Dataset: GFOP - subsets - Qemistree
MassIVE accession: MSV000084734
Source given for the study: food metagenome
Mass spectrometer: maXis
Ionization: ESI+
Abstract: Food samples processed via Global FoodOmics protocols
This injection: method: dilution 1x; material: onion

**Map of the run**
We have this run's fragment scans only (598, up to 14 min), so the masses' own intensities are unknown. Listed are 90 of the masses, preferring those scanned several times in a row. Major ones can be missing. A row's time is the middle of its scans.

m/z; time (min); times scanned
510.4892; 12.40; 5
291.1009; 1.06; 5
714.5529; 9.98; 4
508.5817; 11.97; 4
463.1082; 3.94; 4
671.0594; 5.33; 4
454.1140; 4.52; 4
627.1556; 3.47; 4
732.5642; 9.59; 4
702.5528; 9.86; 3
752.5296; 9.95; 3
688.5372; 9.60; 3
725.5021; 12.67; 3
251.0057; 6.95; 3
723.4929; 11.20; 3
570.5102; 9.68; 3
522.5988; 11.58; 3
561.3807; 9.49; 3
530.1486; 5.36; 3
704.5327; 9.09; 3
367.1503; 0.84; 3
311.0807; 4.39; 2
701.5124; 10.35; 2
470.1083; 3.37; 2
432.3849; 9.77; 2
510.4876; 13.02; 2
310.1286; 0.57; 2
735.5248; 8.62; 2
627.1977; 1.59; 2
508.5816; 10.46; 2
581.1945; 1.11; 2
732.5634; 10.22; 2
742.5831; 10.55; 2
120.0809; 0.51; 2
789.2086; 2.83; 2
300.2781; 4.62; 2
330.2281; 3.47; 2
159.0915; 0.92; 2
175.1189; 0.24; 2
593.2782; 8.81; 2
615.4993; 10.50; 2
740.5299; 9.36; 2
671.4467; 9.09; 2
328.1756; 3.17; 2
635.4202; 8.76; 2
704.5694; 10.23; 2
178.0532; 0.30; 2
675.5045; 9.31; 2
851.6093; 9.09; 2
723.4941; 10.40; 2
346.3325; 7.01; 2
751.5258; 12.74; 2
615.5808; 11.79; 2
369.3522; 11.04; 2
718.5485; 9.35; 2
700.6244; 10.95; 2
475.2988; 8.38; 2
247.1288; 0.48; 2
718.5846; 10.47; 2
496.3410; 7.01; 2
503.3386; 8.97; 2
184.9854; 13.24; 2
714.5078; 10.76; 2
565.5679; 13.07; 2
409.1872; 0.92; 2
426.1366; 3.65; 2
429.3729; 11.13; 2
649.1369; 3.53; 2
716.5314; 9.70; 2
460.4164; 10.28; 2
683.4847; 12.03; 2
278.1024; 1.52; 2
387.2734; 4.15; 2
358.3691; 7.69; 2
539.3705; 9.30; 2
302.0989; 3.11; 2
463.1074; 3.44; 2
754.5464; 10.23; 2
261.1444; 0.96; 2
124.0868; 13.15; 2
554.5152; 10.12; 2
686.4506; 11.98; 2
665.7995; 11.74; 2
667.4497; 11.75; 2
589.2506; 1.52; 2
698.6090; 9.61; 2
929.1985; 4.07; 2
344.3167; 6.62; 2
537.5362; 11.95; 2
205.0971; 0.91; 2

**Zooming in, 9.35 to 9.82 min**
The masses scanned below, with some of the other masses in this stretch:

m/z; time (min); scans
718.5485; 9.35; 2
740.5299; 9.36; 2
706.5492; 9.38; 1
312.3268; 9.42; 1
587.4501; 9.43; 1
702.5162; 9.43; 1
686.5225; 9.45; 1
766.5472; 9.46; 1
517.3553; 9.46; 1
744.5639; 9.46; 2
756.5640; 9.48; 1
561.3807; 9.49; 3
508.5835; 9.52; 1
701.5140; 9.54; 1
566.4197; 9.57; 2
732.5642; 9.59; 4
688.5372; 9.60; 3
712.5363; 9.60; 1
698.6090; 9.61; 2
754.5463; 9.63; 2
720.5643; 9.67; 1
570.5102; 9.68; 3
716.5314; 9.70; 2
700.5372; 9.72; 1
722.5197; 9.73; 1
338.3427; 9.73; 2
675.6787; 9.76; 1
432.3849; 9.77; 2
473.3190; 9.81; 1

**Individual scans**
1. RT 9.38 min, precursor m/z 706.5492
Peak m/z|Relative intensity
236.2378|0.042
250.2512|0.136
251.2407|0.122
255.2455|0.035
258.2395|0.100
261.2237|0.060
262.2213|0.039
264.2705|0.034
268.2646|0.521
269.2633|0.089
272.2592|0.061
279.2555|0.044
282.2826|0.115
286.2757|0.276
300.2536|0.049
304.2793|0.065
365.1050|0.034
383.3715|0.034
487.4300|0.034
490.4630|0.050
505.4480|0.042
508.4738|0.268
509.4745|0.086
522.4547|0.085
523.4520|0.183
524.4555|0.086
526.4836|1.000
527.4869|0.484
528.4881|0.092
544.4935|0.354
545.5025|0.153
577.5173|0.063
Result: Probably HexCer 32:0;O4, C38H75NO10, as [M+H]+.
Peak assignments:
236.2378 C16H30N+
268.2646 C17H34NO+
272.2592 C16H34NO2+
286.2757 C17H36NO2+
300.2536 C17H34NO3+
505.4480 C29H61O6+
508.4738 C32H62NO3+
526.4836 C32H64NO4+
544.4935 C32H66NO5+
577.5173 C37H69O4+

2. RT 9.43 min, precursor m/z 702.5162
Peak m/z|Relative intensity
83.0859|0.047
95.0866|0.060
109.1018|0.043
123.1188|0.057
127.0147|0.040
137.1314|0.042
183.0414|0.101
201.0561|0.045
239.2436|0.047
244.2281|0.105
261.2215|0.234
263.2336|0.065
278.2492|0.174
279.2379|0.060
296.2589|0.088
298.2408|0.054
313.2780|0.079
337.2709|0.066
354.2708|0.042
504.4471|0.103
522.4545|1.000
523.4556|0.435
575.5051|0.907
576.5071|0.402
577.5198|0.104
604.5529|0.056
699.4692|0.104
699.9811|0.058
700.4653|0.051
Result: Tentative composition C38H72NO10+.
Peak assignments:
83.0859 C6H11+
109.1018 C8H13+
244.2281 C14H30NO2+
261.2215 C18H29O+
278.2492 C18H32NO+
296.2589 C18H34NO2+
522.4545 C32H60NO4+
575.5051 C37H67O4+
577.5198 C37H69O4+

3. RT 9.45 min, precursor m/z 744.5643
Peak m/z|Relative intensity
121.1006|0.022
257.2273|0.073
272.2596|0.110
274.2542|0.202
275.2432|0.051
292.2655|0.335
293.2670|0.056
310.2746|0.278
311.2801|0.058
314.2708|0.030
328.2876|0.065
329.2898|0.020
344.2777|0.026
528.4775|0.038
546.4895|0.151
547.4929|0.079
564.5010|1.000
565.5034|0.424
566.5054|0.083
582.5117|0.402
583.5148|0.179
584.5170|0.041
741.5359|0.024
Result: Likely formula C41H77NO10 ([M+H]+, ion C41H78NO10+). Class: Sphingolipids.
Peak assignments:
257.2273 C19H29+
272.2596 C16H34NO2+
274.2542 C19H32N+
310.2746 C19H36NO2+
546.4895 C35H64NO3+
547.4929 C32H67O6+
564.5010 C35H66NO4+
582.5117 C35H68NO5+

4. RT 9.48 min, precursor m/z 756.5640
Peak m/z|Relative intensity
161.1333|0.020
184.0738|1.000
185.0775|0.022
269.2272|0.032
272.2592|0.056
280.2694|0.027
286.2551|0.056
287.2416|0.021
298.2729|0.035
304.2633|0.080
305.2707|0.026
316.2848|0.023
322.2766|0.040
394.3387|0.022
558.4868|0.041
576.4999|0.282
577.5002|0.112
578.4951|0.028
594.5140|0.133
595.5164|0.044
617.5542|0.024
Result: Mass differences fit C6H10O5 to 594.5140, C6H12O6 to 576.4999.

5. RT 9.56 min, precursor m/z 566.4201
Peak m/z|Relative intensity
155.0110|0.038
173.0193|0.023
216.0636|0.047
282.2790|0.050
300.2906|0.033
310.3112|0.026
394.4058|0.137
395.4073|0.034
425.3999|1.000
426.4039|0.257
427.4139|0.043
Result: LPE 24:0, C29H60NO7P, [M+H]+; lysophosphatidylethanolamine by its class-specific fragments.
Peak assignments:
216.0636 C5H15NO6P+
282.2790 C18H36NO+
394.4058 C26H52NO+
425.3999 C27H53O3+
427.4139 C27H55O3+

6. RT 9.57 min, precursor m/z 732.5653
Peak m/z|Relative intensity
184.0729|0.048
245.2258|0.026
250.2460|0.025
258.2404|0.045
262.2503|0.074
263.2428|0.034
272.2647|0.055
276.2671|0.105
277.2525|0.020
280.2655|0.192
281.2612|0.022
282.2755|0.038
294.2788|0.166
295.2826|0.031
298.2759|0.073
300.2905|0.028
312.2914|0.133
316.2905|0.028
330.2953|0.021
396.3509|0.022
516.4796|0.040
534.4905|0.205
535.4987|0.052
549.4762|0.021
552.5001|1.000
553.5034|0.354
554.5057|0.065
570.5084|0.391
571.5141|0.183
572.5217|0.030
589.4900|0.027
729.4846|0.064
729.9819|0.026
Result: Likely formula C40H77NO10 ([M+H]+, ion C40H78NO10+). Class: Sphingolipids.
Peak assignments:
294.2788 C19H36NO+
298.2759 C18H36NO2+
312.2914 C19H38NO2+
534.4905 C34H64NO3+
552.5001 C34H66NO4+
570.5084 C34H68NO5+

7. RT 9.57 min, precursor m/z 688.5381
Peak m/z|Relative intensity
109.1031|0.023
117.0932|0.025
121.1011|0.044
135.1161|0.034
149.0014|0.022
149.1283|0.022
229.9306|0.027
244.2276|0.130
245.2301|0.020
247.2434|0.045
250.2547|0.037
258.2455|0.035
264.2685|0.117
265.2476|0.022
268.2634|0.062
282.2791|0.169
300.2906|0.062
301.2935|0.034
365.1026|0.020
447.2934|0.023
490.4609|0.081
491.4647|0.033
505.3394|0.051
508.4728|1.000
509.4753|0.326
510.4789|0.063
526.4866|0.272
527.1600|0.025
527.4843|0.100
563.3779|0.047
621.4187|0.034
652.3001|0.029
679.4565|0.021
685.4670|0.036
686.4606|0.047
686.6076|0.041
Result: Tentatively the lipid HexCer 32:1;O3 (C38H73NO9, [M+H]+).
Peak assignments:
121.1011 C9H13+
244.2276 C14H30NO2+
247.2434 C18H31+
264.2685 C18H34N+
268.2634 C17H34NO+
282.2791 C18H36NO+
300.2906 C18H38NO2+
490.4609 C32H60NO2+
505.3394 C26H49O9+
508.4728 C32H62NO3+
527.4843 C36H63O2+

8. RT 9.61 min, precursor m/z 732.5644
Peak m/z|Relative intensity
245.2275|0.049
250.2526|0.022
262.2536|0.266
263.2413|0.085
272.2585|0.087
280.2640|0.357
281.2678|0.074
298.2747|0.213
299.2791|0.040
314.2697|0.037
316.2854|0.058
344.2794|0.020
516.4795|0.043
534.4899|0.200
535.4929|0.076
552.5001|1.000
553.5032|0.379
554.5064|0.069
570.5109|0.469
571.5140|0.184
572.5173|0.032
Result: Likely formula C40H77NO10 ([M+H]+, ion C40H78NO10+). Class: Sphingolipids.
Peak assignments:
245.2275 C18H29+
262.2536 C18H32N+
272.2585 C16H34NO2+
280.2640 C18H34NO+
298.2747 C18H36NO2+
316.2854 C18H38NO3+
534.4899 C34H64NO3+
552.5001 C34H66NO4+
570.5109 C34H68NO5+

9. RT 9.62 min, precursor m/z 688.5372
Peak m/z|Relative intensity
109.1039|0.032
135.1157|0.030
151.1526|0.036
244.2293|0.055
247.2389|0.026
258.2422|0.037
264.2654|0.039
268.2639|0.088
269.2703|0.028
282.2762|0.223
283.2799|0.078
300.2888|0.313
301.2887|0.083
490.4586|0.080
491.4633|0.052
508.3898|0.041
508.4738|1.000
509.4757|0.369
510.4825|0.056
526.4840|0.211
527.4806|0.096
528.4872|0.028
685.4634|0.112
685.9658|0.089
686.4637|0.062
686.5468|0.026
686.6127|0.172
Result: Tentatively the lipid HexCer 32:1;O3 (C38H73NO9, [M+H]+).
Peak assignments:
268.2639 C17H34NO+
300.2888 C18H38NO2+
301.2887 C22H37+
491.4633 C36H59+
508.4738 C32H62NO3+
526.4840 C32H64NO4+
527.4806 C36H63O2+

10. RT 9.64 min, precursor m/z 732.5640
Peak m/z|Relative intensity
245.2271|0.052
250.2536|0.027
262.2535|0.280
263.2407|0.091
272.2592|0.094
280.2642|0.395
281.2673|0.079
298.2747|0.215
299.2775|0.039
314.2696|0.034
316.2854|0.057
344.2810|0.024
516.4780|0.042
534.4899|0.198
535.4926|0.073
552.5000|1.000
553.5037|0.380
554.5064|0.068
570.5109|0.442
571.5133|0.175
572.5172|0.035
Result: Likely formula C40H77NO10 ([M+H]+, ion C40H78NO10+).
Peak assignments:
245.2271 C18H29+
262.2535 C18H32N+
272.2592 C16H34NO2+
280.2642 C18H34NO+
298.2747 C18H36NO2+
316.2854 C18H38NO3+
534.4899 C34H64NO3+
552.5000 C34H66NO4+
570.5109 C34H68NO5+

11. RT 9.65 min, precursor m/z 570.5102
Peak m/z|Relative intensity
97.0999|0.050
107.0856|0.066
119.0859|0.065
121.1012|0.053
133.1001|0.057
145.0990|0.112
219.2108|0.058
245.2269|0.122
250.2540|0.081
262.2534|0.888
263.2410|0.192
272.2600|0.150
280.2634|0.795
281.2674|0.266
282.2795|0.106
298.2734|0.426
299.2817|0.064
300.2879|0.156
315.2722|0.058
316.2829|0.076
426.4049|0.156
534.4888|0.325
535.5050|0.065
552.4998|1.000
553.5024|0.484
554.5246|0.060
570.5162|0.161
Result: Composition C34H68NO5+; not identified further.
Peak assignments:
107.0856 C8H11+
119.0859 C9H11+
121.1012 C9H13+
219.2108 C16H27+
245.2269 C18H29+
250.2540 C17H32N+
262.2534 C18H32N+
272.2600 C16H34NO2+
280.2634 C18H34NO+
282.2795 C18H36NO+
298.2734 C18H36NO2+
534.4888 C34H64NO3+ loss of 2 H2O
552.4998 C34H66NO4+ loss of H2O
570.5162 precursor

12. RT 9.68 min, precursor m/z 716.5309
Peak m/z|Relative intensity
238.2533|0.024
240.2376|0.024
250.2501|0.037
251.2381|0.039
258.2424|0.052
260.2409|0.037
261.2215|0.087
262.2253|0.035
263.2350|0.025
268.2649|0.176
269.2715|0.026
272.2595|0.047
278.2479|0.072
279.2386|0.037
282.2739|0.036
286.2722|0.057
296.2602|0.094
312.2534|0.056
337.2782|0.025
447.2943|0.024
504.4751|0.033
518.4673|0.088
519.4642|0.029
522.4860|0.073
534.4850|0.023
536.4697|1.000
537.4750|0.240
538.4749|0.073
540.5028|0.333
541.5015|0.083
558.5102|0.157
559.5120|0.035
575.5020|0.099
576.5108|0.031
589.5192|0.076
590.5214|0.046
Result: Tentatively the lipid HexCer 33:2;O4 (C39H73NO10, [M+H]+).
Peak assignments:
258.2424 C15H32NO2+
261.2215 C18H29O+
268.2649 C17H34NO+
272.2595 C16H34NO2+
278.2479 C18H32NO+
296.2602 C18H34NO2+
312.2534 C18H34NO3+
522.4860 C33H64NO3+
536.4697 C33H62NO4+
558.5102 C33H68NO5+
575.5020 C37H67O4+
589.5192 C38H69O4+

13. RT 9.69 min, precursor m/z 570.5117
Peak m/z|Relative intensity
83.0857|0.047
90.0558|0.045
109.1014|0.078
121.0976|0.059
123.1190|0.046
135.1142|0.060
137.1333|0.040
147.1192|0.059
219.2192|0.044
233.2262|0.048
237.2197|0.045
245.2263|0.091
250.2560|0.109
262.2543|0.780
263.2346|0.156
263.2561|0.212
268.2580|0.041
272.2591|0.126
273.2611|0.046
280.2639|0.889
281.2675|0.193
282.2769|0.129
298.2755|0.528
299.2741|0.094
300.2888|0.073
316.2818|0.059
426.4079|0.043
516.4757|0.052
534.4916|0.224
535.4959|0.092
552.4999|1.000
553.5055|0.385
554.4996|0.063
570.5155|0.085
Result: Composition C34H68NO5+; not identified further.
Peak assignments:
83.0857 C6H11+
90.0558 C3H8NO2+
109.1014 C8H13+
137.1333 C10H17+
233.2262 C17H29+
245.2263 C18H29+
262.2543 C18H32N+
272.2591 C16H34NO2+
280.2639 C18H34NO+
298.2755 C18H36NO2+
299.2741 C22H35+
300.2888 C18H38NO2+
516.4757 C34H62NO2+ loss of 3 H2O
552.4999 C34H66NO4+ loss of H2O
570.5155 precursor

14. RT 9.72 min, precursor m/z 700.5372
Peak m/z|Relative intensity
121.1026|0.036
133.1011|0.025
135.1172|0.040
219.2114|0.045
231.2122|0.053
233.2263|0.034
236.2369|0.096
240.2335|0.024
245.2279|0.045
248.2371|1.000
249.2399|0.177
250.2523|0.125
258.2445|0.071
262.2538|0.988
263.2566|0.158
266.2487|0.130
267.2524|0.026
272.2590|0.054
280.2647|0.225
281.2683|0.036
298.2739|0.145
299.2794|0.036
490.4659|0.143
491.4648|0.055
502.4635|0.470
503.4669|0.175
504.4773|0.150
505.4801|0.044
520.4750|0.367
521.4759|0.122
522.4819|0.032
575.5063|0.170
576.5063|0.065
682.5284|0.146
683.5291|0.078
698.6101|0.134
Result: Lipid HexCer 33:2;O3 (C39H73NO9, [M+H]+); chains and positions are not fixed.
Peak assignments:
219.2114 C16H27+
236.2369 C16H30N+
245.2279 C18H29+
248.2371 C17H30N+
250.2523 C17H32N+
262.2538 C18H32N+
266.2487 C17H32NO+
272.2590 C16H34NO2+
280.2647 C18H34NO+
298.2739 C18H36NO2+
502.4635 C33H60NO2+
504.4773 C33H62NO2+
520.4750 C33H62NO3+
575.5063 C37H67O4+
682.5284 C39H72NO8+ loss of H2O

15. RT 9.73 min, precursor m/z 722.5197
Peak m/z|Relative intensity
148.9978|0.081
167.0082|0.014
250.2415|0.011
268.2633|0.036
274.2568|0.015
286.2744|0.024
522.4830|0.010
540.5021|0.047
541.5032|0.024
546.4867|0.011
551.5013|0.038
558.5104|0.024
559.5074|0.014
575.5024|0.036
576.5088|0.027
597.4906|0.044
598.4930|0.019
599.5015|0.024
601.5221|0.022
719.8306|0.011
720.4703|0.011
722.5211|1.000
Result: Comes out with scan 14, and together they fit one molecule, C39H73NO9, as [M+H]+ there and [M+Na]+ here. The ion is then C39H73NNaO9+.

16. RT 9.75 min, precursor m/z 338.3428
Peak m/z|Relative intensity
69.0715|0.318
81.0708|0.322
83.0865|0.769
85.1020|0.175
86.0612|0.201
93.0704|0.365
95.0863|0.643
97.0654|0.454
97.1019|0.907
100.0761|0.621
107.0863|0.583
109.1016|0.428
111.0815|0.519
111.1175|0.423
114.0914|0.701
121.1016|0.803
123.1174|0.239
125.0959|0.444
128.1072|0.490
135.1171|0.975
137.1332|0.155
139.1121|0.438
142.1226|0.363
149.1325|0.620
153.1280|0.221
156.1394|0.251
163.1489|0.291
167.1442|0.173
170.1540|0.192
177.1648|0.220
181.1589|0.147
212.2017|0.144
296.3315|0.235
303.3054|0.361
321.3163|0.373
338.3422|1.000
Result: Composition C22H44NO+; not identified further. Class: Fatty Acyls.
Peak assignments:
81.0708 C6H9+
83.0865 C6H11+
85.1020 C6H13+
93.0704 C7H9+
95.0863 C7H11+
97.0654 C6H9O+
97.1019 C7H13+
100.0761 C5H10NO+
107.0863 C8H11+
109.1016 C8H13+
111.0815 C7H11O+
111.1175 C8H15+
114.0914 C6H12NO+
121.1016 C9H13+
123.1174 C9H15+
125.0959 C8H13O+
128.1072 C7H14NO+
135.1171 C10H15+
137.1332 C10H17+
139.1121 C9H15O+
142.1226 C8H16NO+
149.1325 C11H17+
153.1280 C10H17O+
163.1489 C12H19+
170.1540 C10H20NO+
177.1648 C13H21+
181.1589 C12H21O+
212.2017 C13H26NO+
296.3315 C20H42N+ loss of C2H2O
303.3054 C22H39+ loss of H2O + NH3
321.3163 C22H41O+ loss of NH3
338.3422 precursor

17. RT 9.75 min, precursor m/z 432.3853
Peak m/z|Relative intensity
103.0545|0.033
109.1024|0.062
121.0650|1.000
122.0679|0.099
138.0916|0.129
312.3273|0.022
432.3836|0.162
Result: Likely N-[2-(4-hydroxyphenyl)ethyl]icosanamide, CCCCCCCCCCCCCCCCCCCC(=O)NCCc1ccc(O)cc1 or a close isomer (C28H49NO2, [M+H]+).
Chance of each structure for C28H49NO2 [M+H]+:
N-[2-(4-hydroxyphenyl)ethyl]icosanamide, CCCCCCCCCCCCCCCCCCCC(=O)NCCc1ccc(O)cc1: 0.48
other: 0.52
Peak assignments:
121.0650 C8H9O+
138.0916 C8H12NO+
432.3836 precursor

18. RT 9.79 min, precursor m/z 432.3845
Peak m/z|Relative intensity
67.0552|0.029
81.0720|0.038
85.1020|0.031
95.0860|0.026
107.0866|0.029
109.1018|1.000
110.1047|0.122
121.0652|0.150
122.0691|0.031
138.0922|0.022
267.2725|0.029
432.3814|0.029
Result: Composition C28H50NO2+; not identified further. Class: Phenols. This scan alone may not settle the call.
Peak assignments:
109.1018 C8H13+
121.0652 C8H9O+
432.3814 precursor

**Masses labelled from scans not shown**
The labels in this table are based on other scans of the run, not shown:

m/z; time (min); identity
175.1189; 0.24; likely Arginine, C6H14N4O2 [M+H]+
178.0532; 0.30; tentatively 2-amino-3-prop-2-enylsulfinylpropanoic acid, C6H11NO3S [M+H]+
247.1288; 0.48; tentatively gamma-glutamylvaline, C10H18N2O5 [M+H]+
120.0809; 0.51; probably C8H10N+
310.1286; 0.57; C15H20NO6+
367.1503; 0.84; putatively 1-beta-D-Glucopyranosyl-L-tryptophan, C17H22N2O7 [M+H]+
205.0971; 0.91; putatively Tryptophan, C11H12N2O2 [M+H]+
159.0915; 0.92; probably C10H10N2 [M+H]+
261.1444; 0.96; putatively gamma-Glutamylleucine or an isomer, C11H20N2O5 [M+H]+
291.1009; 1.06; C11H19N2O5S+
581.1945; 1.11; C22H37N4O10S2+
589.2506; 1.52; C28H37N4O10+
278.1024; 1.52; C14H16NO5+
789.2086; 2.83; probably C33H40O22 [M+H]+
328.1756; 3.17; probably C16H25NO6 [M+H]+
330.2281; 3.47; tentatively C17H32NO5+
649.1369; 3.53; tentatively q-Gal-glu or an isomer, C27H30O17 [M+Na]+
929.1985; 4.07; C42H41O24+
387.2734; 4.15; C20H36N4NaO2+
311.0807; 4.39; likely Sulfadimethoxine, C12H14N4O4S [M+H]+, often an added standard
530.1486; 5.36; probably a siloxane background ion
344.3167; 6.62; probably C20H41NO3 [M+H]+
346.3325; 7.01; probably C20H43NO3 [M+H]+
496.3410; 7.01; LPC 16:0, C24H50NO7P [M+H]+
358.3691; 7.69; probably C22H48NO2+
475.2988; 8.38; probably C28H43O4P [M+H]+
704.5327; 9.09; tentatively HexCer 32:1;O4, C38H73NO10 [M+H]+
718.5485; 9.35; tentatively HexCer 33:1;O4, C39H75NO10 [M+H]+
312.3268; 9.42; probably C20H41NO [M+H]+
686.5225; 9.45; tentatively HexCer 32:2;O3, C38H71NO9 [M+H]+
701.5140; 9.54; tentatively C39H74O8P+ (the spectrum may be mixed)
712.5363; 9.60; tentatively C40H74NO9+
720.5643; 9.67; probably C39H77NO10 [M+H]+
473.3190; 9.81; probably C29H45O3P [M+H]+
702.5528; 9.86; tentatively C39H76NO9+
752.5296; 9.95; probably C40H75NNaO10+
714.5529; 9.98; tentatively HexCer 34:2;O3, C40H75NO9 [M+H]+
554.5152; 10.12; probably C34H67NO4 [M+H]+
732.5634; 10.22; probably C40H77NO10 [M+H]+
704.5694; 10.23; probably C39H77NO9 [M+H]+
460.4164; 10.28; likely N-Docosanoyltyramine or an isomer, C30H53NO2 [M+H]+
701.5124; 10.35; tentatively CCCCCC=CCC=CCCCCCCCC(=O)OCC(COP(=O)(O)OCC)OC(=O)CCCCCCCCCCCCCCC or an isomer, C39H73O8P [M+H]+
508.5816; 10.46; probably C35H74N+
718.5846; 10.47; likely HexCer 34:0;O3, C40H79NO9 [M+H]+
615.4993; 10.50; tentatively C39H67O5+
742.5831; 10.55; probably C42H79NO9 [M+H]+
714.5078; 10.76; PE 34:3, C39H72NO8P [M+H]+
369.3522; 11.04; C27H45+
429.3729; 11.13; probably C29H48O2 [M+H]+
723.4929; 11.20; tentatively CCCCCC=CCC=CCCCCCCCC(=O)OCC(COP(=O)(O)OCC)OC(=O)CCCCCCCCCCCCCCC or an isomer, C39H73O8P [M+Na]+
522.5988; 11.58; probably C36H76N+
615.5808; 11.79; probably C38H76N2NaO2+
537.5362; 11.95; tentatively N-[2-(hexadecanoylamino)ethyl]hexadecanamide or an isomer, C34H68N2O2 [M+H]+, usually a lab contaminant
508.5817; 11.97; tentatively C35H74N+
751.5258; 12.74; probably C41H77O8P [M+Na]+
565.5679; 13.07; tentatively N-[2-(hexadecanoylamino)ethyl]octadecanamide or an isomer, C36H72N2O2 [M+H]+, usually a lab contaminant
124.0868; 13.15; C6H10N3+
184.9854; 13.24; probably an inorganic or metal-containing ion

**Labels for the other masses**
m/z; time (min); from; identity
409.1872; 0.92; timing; probably [2M+H]+ of the molecule that gives 205.0971 (putatively Tryptophan)
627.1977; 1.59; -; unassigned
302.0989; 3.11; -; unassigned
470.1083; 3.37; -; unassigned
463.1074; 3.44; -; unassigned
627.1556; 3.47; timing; probably [M+H]+ of the molecule that gives 649.1369 (tentatively q-Gal-glu or an isomer)
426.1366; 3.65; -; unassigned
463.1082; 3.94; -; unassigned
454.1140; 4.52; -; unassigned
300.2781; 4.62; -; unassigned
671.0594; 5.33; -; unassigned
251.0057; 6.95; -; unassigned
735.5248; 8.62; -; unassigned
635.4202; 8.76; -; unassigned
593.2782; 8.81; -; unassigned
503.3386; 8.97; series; likely a PEG-type polymer or detergent, one of a series 44.026 Da apart in neutral mass
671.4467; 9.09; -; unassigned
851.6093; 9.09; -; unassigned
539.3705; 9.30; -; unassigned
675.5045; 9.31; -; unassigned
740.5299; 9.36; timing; probably [M+Na]+ of the molecule that gives 718.5485 (tentatively HexCer 33:1;O4)
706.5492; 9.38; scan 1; likely HexCer 32:0;O4, C38H75NO10 [M+H]+
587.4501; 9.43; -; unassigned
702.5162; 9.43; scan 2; tentatively C38H72NO10+
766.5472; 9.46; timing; probably [M+Na]+ of the molecule that gives 744.5639 (C41H77NO10)
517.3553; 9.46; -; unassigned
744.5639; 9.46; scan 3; probably C41H77NO10 [M+H]+
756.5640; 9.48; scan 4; unassigned
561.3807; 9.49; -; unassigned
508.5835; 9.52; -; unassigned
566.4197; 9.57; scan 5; LPE 24:0, C29H60NO7P [M+H]+
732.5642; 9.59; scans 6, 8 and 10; probably C40H77NO10 [M+H]+
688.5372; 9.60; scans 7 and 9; tentatively HexCer 32:1;O3, C38H73NO9 [M+H]+
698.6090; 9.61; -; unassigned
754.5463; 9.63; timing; probably [M+Na]+ of the molecule that gives 732.5642 (C40H77NO10)
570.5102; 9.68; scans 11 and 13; C34H68NO5+
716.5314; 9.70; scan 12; tentatively HexCer 33:2;O4, C39H73NO10 [M+H]+
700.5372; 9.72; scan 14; HexCer 33:2;O3, C39H73NO9 [M+H]+
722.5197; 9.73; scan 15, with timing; probably [M+Na]+ of the molecule that gives 700.5372 (HexCer 33:2;O3)
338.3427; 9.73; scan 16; C22H44NO+
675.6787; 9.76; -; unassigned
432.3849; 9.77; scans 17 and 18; likely N-[2-(4-hydroxyphenyl)ethyl]icosanamide or an isomer, C28H49NO2 [M+H]+
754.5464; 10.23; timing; probably [M+Na]+ of the molecule that gives 732.5634 (C40H77NO10)
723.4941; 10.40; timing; probably [M+Na]+ of the molecule that gives 701.5124 (C39H73O8P)
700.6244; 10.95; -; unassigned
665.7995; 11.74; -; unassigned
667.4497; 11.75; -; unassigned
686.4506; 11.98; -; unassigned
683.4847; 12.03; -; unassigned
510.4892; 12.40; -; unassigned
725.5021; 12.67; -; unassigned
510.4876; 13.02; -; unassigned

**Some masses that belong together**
- At 0.91 min, 2 masses probably come from one molecule, putatively Tryptophan (C11H12N2O2): 205.0971 [M+H]+ and 409.1872 [2M+H]+.
- At 3.53 min, 2 masses probably come from one molecule, tentatively q-Gal-glu or an isomer (C27H30O17): 649.1369 [M+Na]+ and 627.1556 [M+H]+.
- At 9.35 min, 2 masses probably come from one molecule, tentatively HexCer 33:1;O4 (C39H75NO10): 718.5485 [M+H]+ and 740.5299 [M+Na]+.
- At 9.46 min, 2 masses probably come from one molecule, C41H77NO10: 744.5639 [M+H]+ and 766.5472 [M+Na]+.
- At 9.59 min, 2 masses probably come from one molecule, C40H77NO10: 732.5642 [M+H]+ and 754.5463 [M+Na]+.
- At 9.72 min, 2 masses probably come from one molecule, HexCer 33:2;O3 (C39H73NO9): 700.5372 [M+H]+ and 722.5197 [M+Na]+.
- At 10.22 min, 2 masses probably come from one molecule, C40H77NO10: 732.5634 [M+H]+ and 754.5464 [M+Na]+.
- At 10.35 min, 2 masses probably come from one molecule, tentatively CCCCCC=CCC=CCCCCCCCC(=O)OCC(COP(=O)(O)OCC)OC(=O)CCCCCCCCCCCCCCC or an isomer (C39H73O8P): 701.5124 [M+H]+ and 723.4941 [M+Na]+.